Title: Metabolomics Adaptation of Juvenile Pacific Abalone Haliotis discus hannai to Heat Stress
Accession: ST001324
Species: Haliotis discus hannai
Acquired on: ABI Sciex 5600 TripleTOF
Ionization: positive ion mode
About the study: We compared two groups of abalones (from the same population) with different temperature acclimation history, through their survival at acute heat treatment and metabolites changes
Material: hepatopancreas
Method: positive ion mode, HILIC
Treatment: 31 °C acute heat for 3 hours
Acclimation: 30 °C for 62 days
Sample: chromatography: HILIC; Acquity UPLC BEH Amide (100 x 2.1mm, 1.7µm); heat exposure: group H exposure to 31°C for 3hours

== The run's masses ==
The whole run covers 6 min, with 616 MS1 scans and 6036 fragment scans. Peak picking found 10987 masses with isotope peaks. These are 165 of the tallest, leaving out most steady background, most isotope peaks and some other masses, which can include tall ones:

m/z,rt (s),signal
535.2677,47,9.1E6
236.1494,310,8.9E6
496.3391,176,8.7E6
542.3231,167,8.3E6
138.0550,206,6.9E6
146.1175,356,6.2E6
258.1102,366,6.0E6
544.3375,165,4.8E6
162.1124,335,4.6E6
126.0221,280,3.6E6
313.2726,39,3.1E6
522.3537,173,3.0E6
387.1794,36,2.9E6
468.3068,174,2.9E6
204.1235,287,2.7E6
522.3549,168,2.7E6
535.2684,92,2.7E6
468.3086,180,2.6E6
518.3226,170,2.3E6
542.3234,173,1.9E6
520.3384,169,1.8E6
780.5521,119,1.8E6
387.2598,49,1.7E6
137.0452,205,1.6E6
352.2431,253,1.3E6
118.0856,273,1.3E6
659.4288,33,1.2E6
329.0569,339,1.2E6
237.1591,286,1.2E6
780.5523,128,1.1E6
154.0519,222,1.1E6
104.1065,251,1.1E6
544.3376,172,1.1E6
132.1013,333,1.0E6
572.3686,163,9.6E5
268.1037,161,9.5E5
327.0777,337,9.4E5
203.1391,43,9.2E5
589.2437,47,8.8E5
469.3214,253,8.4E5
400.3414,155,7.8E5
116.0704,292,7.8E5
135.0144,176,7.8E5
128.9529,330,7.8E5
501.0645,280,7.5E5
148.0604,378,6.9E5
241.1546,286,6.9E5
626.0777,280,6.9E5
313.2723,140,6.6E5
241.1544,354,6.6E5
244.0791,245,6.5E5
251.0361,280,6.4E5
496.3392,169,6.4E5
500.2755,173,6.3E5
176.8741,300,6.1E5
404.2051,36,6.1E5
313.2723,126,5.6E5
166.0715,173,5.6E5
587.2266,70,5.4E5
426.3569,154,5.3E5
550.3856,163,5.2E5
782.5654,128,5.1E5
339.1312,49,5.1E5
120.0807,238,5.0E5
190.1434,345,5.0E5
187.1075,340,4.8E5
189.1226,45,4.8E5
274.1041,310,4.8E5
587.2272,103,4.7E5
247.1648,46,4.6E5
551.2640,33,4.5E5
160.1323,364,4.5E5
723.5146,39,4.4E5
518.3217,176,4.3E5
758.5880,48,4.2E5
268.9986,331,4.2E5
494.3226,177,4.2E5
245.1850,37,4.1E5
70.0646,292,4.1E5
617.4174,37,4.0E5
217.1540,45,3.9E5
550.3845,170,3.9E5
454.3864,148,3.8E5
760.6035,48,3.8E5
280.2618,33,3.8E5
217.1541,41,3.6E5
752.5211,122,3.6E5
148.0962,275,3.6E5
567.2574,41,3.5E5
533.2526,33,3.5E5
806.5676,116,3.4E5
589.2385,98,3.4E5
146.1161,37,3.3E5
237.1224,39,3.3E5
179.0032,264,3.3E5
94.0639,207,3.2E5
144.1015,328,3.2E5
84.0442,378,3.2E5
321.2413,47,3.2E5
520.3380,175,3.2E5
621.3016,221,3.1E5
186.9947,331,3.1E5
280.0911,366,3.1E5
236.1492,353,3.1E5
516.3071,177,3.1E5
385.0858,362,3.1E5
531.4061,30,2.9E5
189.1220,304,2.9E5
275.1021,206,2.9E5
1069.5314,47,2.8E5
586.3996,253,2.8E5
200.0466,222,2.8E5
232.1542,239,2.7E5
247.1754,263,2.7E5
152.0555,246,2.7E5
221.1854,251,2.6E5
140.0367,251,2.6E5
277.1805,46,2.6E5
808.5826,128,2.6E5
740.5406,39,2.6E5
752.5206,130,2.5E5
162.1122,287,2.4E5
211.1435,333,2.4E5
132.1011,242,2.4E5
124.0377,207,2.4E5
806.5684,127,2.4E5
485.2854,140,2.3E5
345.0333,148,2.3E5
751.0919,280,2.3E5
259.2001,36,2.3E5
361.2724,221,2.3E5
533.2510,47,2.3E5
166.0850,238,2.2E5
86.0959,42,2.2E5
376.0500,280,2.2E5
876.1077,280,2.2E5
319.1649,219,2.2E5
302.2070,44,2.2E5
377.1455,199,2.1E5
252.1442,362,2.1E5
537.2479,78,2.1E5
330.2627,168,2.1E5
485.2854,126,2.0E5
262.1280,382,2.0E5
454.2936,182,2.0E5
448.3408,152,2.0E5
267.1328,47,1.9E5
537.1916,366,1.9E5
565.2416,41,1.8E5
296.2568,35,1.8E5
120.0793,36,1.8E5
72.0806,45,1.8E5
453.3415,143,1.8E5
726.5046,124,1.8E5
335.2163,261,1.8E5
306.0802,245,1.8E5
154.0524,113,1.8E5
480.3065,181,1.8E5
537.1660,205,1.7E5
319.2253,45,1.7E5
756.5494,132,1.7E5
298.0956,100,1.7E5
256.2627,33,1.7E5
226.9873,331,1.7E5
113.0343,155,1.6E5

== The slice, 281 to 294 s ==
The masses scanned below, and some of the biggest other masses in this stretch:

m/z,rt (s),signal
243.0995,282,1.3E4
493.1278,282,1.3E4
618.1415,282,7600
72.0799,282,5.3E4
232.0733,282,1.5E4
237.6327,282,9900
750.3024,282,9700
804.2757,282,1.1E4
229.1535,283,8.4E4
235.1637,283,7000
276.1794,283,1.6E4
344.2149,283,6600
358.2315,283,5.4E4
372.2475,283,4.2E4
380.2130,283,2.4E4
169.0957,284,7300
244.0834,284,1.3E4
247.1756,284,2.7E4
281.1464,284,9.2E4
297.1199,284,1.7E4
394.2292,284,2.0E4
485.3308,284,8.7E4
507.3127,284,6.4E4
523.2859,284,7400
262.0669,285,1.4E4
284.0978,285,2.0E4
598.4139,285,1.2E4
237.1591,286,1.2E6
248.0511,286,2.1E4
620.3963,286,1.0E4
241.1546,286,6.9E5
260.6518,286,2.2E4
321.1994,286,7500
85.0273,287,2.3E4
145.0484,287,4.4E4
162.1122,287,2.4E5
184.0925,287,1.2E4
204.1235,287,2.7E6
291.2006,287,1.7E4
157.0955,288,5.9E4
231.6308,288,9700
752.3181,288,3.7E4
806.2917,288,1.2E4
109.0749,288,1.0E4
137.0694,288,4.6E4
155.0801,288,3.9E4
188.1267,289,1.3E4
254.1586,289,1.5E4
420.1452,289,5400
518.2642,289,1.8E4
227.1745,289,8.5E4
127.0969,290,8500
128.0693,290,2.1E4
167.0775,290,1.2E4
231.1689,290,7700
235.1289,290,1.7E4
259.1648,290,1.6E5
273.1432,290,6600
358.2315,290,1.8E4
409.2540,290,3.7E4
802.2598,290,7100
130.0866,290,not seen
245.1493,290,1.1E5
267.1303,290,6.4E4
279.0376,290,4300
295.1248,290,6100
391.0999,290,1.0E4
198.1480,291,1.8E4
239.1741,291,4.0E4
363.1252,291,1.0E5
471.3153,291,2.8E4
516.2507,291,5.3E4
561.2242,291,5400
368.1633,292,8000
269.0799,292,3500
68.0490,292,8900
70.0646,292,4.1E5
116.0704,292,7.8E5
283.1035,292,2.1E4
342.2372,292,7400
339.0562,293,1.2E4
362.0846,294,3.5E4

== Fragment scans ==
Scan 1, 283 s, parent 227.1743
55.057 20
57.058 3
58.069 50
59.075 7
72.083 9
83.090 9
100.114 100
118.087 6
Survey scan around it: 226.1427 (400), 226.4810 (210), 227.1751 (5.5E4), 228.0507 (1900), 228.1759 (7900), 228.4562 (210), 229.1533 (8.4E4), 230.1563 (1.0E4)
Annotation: The ion is C12H23N2O2+. This scan alone may not settle the call.
Ranked candidates for C12H22N2O2 [M+H]+:
- 1,8-diazacyclotetradecane-2,7-dione, O=C1CCCCC(=O)NCCCCCCN1: 0.42
- not listed: 0.58
Fragment ions:
- m/z 72.083 C4H10N+ (C8H13NO2 lost)
- m/z 100.114 C6H14N+ (C6H9NO2 lost)
- m/z 118.087 C5H12NO2+ (C7H11N lost)

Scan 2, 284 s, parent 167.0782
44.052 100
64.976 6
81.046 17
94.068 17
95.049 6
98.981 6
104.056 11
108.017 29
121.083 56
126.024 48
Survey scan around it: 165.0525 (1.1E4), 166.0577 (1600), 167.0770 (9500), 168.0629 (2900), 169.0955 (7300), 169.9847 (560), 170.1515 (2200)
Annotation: The ion is C6H12N2NaO2+. This ion alone may not settle the call. Much of the strong signal is not assigned to this ion.

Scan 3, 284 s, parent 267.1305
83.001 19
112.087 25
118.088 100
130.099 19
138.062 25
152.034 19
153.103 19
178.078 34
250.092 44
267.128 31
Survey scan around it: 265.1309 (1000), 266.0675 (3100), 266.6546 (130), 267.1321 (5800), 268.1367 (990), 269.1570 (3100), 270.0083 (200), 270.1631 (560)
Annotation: No confident match or formula.

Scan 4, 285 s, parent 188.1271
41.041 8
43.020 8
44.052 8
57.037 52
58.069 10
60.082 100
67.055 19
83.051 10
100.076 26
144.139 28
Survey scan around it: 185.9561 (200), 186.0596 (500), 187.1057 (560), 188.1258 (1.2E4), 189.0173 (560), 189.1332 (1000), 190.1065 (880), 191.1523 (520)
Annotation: The ion is C9H18NO3+.
Fragment ions:
- m/z 43.020 C2H3O+ (C7H15NO2 lost)
- m/z 60.082 C3H10N+ (C6H8O3 lost)
- m/z 67.055 C5H7+ (C4H11NO3 lost)
- m/z 83.051 C5H7O+ (C4H11NO2 lost)
- m/z 100.076 C5H10NO+ (C4H8O2 lost)
- m/z 144.139 C8H18NO+ (CO2 lost)

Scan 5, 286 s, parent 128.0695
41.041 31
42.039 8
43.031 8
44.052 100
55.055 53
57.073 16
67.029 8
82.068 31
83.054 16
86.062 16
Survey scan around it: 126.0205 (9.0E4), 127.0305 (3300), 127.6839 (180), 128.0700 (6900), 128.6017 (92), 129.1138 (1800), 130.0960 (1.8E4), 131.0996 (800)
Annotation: Ion formula probably C6H10NO2+. Much of the strong signal is not assigned to this ion.

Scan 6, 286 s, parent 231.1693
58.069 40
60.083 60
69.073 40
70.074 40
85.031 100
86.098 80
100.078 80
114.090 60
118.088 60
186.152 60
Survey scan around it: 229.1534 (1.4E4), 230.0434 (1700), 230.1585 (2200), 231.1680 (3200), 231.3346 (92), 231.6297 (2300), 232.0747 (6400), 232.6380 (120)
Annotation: Ion formula probably C11H23N2O3+. This spectrum alone may not be enough to confirm it. Much of the strong signal is not assigned to this ion.

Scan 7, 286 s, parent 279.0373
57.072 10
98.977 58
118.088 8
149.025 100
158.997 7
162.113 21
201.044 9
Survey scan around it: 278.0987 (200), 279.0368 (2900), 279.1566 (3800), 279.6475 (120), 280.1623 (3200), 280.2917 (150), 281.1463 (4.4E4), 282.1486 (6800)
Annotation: Neutral losses: C6H12O6 to 98.977. The spectrum may be mixed.

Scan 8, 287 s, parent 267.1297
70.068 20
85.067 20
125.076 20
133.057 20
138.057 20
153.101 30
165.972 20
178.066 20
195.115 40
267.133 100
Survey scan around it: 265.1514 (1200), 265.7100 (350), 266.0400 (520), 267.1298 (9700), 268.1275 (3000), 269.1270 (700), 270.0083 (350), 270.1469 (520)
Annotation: Unknown.

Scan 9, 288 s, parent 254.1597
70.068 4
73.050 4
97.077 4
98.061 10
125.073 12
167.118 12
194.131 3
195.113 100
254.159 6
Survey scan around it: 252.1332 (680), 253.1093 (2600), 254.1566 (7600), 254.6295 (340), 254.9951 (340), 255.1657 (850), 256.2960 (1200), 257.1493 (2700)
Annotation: [M+H]+ of C11H19N5O2; a weak lead is Verpacamide A, NC(N)=NCCCC1NC(=O)C2CCCN2C1=O or something close to it. Likely class: Carboxylic acids and derivatives.
Fragment ions:
- m/z 98.061 C5H8NO+ (C6H12N4O lost)
- m/z 125.073 C6H9N2O+ (C5H11N3O lost)
- m/z 167.118 C9H15N2O+ (C2H5N3O lost)

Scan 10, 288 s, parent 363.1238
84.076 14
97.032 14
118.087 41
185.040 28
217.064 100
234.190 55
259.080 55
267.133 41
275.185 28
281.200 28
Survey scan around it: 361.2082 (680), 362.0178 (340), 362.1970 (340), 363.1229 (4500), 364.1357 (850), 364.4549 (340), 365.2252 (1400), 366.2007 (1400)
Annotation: Fragments with one fitting formula: 118.087 C5H12NO2+.

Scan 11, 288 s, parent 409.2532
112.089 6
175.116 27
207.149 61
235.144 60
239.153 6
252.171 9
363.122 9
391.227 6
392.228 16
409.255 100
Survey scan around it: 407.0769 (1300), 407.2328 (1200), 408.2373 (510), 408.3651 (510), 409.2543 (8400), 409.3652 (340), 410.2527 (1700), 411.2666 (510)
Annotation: Neutral losses: NH3 to 392.228.

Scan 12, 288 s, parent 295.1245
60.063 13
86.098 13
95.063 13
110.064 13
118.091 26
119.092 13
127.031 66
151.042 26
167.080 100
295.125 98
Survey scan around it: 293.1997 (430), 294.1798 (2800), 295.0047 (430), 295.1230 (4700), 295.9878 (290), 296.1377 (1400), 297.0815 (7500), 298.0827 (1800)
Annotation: Neutral losses: C6H8O6 to 119.092. Fragments with one fitting formula: 86.098 C5H12N+.

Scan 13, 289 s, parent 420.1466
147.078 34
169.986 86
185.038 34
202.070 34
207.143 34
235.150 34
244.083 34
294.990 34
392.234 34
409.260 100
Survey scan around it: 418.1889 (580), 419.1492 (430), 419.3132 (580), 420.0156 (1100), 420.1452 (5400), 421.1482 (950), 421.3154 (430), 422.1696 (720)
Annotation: No confident match or formula.

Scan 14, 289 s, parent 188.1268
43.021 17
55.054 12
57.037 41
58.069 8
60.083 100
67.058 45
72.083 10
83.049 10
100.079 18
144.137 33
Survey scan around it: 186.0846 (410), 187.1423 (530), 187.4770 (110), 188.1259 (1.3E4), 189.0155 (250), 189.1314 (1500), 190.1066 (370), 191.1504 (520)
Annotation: The ion is C9H18NO3+. Much of the strong signal is not assigned to this ion.

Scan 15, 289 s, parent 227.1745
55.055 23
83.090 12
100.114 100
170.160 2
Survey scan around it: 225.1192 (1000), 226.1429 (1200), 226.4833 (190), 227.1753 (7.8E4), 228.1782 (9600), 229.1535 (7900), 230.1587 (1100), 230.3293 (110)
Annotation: The ion is C12H23N2O2+.
Fragment ions:
- m/z 55.055 C4H7+ (C8H16N2O2 lost)
- m/z 100.114 C6H14N+ (C6H9NO2 lost)

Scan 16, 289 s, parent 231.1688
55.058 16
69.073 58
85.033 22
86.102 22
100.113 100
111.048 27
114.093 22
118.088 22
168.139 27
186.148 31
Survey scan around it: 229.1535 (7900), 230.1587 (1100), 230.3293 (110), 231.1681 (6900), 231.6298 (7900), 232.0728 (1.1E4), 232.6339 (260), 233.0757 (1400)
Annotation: Neutral losses: CH3NO to 186.148. The spectrum may be mixed.

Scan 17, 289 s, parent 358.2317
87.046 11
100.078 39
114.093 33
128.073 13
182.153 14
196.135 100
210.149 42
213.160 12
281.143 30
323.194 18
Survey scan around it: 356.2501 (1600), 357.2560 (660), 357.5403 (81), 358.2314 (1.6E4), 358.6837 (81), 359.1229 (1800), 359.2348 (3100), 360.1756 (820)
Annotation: Ion formula probably C17H32N3O5+.
Fragment ions:
- m/z 100.078 C5H10NO+
- m/z 114.093 C6H12NO+
- m/z 196.135 C11H18NO2+ (C6H14N2O3 lost)
- m/z 210.149 C12H20NO2+ (C5H12N2O3 lost)
- m/z 213.160 C11H21N2O2+ (C6H11NO3 lost)

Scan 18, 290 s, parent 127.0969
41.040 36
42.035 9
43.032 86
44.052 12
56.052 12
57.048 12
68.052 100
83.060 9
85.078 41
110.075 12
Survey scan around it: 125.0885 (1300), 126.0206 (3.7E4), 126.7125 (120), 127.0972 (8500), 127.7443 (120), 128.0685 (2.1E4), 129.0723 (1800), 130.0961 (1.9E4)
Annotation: Ion formula probably C5H11N4+. This spectrum alone may not be enough to confirm it. Much of the strong signal is not assigned to this ion.

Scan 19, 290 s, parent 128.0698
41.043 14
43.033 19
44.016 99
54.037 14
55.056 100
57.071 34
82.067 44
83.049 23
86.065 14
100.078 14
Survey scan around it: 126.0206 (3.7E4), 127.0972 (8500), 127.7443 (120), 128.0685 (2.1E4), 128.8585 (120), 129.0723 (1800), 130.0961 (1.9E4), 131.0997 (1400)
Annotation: Likely formula C6H9NO2 ([M+H]+, ion C6H10NO2+). Much of the strong signal is not assigned to this ion.

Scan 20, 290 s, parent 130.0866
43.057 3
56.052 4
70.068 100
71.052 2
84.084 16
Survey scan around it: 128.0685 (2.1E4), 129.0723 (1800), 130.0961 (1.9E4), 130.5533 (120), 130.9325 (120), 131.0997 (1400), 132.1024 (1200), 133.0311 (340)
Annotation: Ion formula probably C6H12NO2+. This ion alone may not settle the call. Much of the strong signal is not assigned to this ion.

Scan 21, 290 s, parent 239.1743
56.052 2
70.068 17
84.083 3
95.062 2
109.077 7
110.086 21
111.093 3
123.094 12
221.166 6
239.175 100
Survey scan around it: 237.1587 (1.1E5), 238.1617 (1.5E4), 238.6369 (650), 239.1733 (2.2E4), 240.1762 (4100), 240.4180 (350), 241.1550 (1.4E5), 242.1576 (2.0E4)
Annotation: Ion formula probably C13H23N2O2+. This ion alone may not settle the call.

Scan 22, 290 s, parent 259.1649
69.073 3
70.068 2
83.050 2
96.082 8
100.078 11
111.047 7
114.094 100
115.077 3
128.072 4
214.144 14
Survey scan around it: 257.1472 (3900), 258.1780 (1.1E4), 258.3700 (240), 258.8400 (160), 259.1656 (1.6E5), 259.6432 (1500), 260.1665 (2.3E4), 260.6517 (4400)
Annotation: Neutral losses: CH3NO to 214.144. Fragments with one fitting formula: 100.078 C5H10NO+, 96.082 C6H10N+.

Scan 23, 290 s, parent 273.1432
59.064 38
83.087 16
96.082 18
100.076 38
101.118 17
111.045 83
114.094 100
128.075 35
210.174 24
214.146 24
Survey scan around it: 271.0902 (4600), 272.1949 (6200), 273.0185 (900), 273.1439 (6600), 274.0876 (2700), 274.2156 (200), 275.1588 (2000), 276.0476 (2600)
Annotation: Fragments with one fitting formula: 96.082 C6H10N+, 83.087 C6H11+.

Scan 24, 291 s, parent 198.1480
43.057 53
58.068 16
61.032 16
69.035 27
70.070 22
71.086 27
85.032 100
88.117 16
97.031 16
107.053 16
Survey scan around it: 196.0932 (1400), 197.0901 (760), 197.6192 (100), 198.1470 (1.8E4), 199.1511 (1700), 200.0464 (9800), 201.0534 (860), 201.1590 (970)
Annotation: Ion formula probably C11H20NO2+. Much of the strong signal is not assigned to this ion.

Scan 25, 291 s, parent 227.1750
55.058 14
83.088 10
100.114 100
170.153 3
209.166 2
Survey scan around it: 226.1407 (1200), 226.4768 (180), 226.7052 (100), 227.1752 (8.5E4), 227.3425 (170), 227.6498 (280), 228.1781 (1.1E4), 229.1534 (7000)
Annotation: The ion is C12H23N2O2+.
Ranked candidates for C12H22N2O2 [M+H]+:
- 1,8-diazacyclotetradecane-2,7-dione, O=C1CCCCC(=O)NCCCCCCN1: 0.33
- not listed: 0.67
Fragment ions:
- m/z 100.114 C6H14N+ (C6H9NO2 lost)

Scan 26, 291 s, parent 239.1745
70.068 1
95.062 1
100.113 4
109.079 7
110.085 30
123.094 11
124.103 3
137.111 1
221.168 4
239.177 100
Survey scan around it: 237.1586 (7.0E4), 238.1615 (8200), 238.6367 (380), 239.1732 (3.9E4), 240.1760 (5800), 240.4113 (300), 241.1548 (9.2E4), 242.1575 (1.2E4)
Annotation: The ion is C13H23N2O2+.
Fragment ions:
- m/z 100.113 C6H14N+ (C7H9NO2 lost)
- m/z 123.094 C7H11N2+ (C6H12O2 lost)
- m/z 221.168 C13H21N2O+ (H2O lost)
- m/z 239.177 C13H23N2O2+ precursor

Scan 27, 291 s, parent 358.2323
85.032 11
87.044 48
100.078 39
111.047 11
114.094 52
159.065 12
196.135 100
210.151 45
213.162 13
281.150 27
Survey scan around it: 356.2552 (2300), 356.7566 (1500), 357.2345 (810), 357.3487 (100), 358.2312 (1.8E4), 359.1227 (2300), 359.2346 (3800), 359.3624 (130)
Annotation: Likely formula C17H31N3O5 ([M+H]+, ion C17H32N3O5+). This scan alone may not settle the call.
Fragment ions:
- m/z 100.078 C5H10NO+
- m/z 196.135 C11H18NO2+ (C6H14N2O3 lost)
- m/z 210.151 C12H20NO2+ (C5H12N2O3 lost)
- m/z 213.162 C11H21N2O2+ (C6H11NO3 lost)
- m/z 281.150 C14H21N2O4+

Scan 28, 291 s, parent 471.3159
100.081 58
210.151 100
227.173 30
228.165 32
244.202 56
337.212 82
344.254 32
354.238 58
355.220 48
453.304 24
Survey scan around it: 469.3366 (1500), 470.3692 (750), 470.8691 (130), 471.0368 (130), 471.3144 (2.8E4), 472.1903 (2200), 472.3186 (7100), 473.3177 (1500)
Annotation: Formula candidates: C23H43N4O6+, score 0.14.

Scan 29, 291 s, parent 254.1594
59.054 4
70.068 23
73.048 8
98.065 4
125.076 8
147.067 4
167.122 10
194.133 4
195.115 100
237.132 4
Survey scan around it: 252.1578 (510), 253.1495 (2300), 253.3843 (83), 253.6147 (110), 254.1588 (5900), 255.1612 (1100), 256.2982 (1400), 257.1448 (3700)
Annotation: Ion formula probably C10H24NO6+. This spectrum alone may not be enough to confirm it. Much of the strong signal is not assigned to this ion.

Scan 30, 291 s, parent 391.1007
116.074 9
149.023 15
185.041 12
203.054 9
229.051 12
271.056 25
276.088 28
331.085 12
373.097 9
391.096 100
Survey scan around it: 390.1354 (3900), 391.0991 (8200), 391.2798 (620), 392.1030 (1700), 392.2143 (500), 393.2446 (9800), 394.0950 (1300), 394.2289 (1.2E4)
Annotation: Neutral losses: C2H4O2 to 331.085, C6H10O5 to 229.051.

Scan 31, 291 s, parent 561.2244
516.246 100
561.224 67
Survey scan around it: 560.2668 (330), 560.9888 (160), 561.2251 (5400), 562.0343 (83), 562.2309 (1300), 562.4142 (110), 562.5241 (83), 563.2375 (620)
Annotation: Level 4: C32H33FN2O4S | [M+H]+.

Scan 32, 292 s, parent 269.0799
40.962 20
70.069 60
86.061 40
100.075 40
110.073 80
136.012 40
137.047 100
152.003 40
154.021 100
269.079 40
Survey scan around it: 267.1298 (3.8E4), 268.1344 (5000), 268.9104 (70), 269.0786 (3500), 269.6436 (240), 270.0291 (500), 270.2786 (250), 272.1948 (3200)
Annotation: Fragments with one fitting formula: 86.061 C4H8NO+.

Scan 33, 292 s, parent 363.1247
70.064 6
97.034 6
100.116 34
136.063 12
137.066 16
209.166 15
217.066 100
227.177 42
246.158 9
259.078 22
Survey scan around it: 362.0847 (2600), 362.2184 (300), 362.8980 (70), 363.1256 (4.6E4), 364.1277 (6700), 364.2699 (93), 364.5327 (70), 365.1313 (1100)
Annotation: Fragments with one fitting formula: 70.064 C4H8N+.

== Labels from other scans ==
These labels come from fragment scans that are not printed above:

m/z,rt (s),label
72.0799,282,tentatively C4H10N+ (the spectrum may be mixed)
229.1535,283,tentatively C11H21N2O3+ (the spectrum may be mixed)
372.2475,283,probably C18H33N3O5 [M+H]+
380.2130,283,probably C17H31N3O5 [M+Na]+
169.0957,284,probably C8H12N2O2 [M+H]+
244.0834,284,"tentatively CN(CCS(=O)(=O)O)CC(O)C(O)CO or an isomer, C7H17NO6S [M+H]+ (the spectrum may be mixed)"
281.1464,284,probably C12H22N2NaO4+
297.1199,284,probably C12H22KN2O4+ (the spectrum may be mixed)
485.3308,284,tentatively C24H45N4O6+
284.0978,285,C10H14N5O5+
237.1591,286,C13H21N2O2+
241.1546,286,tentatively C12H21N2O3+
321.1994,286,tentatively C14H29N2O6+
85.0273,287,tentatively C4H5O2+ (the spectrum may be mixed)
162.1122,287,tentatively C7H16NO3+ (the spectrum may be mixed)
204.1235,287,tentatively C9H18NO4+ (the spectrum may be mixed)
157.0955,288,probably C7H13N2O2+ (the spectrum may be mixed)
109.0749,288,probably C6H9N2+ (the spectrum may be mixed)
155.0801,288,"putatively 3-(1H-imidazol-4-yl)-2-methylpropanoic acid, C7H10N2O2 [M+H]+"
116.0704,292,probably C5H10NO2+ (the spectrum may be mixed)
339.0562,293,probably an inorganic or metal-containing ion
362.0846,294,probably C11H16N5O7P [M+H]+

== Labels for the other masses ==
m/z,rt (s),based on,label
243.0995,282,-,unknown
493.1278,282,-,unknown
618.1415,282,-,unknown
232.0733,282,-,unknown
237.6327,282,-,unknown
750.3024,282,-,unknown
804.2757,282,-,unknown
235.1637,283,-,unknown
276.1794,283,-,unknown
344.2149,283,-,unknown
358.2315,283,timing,probably [M+H]+ of the molecule that gives 380.2130 (C17H31N3O5)
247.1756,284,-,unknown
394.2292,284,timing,probably [M+Na]+ of the molecule that gives 372.2475 (C18H33N3O5)
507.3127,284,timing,probably [M+Na]+ of the molecule that gives 485.3308 (tentatively C24H44N4O6)
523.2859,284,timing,probably [M+K]+ of the molecule that gives 485.3308 (tentatively C24H44N4O6)
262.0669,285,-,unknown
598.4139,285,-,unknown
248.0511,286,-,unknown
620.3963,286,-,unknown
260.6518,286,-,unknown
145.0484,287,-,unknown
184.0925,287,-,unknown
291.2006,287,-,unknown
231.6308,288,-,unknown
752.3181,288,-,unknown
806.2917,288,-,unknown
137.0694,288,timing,probably [M+H-H2O]+ of the molecule that gives 155.0801 (putatively 3-(1H-imidazol-4-yl)-2-methylpropanoic acid)
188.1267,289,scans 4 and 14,C9H18NO3+
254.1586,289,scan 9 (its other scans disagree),"tentatively Verpacamide A or an isomer, C11H19N5O2 [M+H]+"
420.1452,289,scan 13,unknown
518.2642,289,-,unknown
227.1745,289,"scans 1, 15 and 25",probably C12H23N2O2+
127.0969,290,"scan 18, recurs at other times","tentatively C5H11N4+ (the spectrum may be mixed) (perhaps background, or a peak's tail)"
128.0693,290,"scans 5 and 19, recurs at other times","probably C6H9NO2 [M+H]+ (the spectrum may be mixed) (perhaps background, or a peak's tail)"
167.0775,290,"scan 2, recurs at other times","probably C6H12N2NaO2+ (the spectrum may be mixed) (perhaps background, or a peak's tail)"
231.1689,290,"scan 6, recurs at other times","tentatively C11H23N2O3+ (the spectrum may be mixed) (perhaps background, or a peak's tail)"
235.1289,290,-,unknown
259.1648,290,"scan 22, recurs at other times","unknown (perhaps background, or a peak's tail)"
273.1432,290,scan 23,unknown
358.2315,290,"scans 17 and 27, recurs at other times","probably C17H31N3O5 [M+H]+ (perhaps background, or a peak's tail)"
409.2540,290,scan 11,unknown
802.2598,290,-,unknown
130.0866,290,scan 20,"tentatively C6H12NO2+ (the spectrum may be mixed) (not in the survey scan, so doubtful)"
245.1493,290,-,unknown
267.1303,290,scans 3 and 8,unknown
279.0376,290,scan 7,unknown
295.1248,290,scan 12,unknown
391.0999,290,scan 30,unknown
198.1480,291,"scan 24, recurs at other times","tentatively C11H20NO2+ (the spectrum may be mixed) (perhaps background, or a peak's tail)"
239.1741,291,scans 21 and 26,tentatively C13H23N2O2+
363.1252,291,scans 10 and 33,unknown
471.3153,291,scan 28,unknown
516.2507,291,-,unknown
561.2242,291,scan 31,probably C32H33FN2O4S [M+H]+
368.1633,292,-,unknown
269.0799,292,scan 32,unknown
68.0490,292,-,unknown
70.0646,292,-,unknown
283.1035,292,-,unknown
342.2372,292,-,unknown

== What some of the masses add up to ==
- At 283 s, 2 masses probably come from one molecule, C18H33N3O5: 372.2475 [M+H]+ and 394.2292 [M+Na]+.
- At 283 s, 2 masses probably come from one molecule, C17H31N3O5: 380.2130 [M+Na]+ and 358.2315 [M+H]+.
- At 284 s, 3 masses probably come from one molecule, C24H44N4O6: 485.3308 [M+H]+, 507.3127 [M+Na]+ and 523.2859 [M+K]+.
- At 288 s, 2 masses probably come from one molecule, putatively 3-(1H-imidazol-4-yl)-2-methylpropanoic acid (C7H10N2O2): 155.0801 [M+H]+ and 137.0694 [M+H-H2O]+.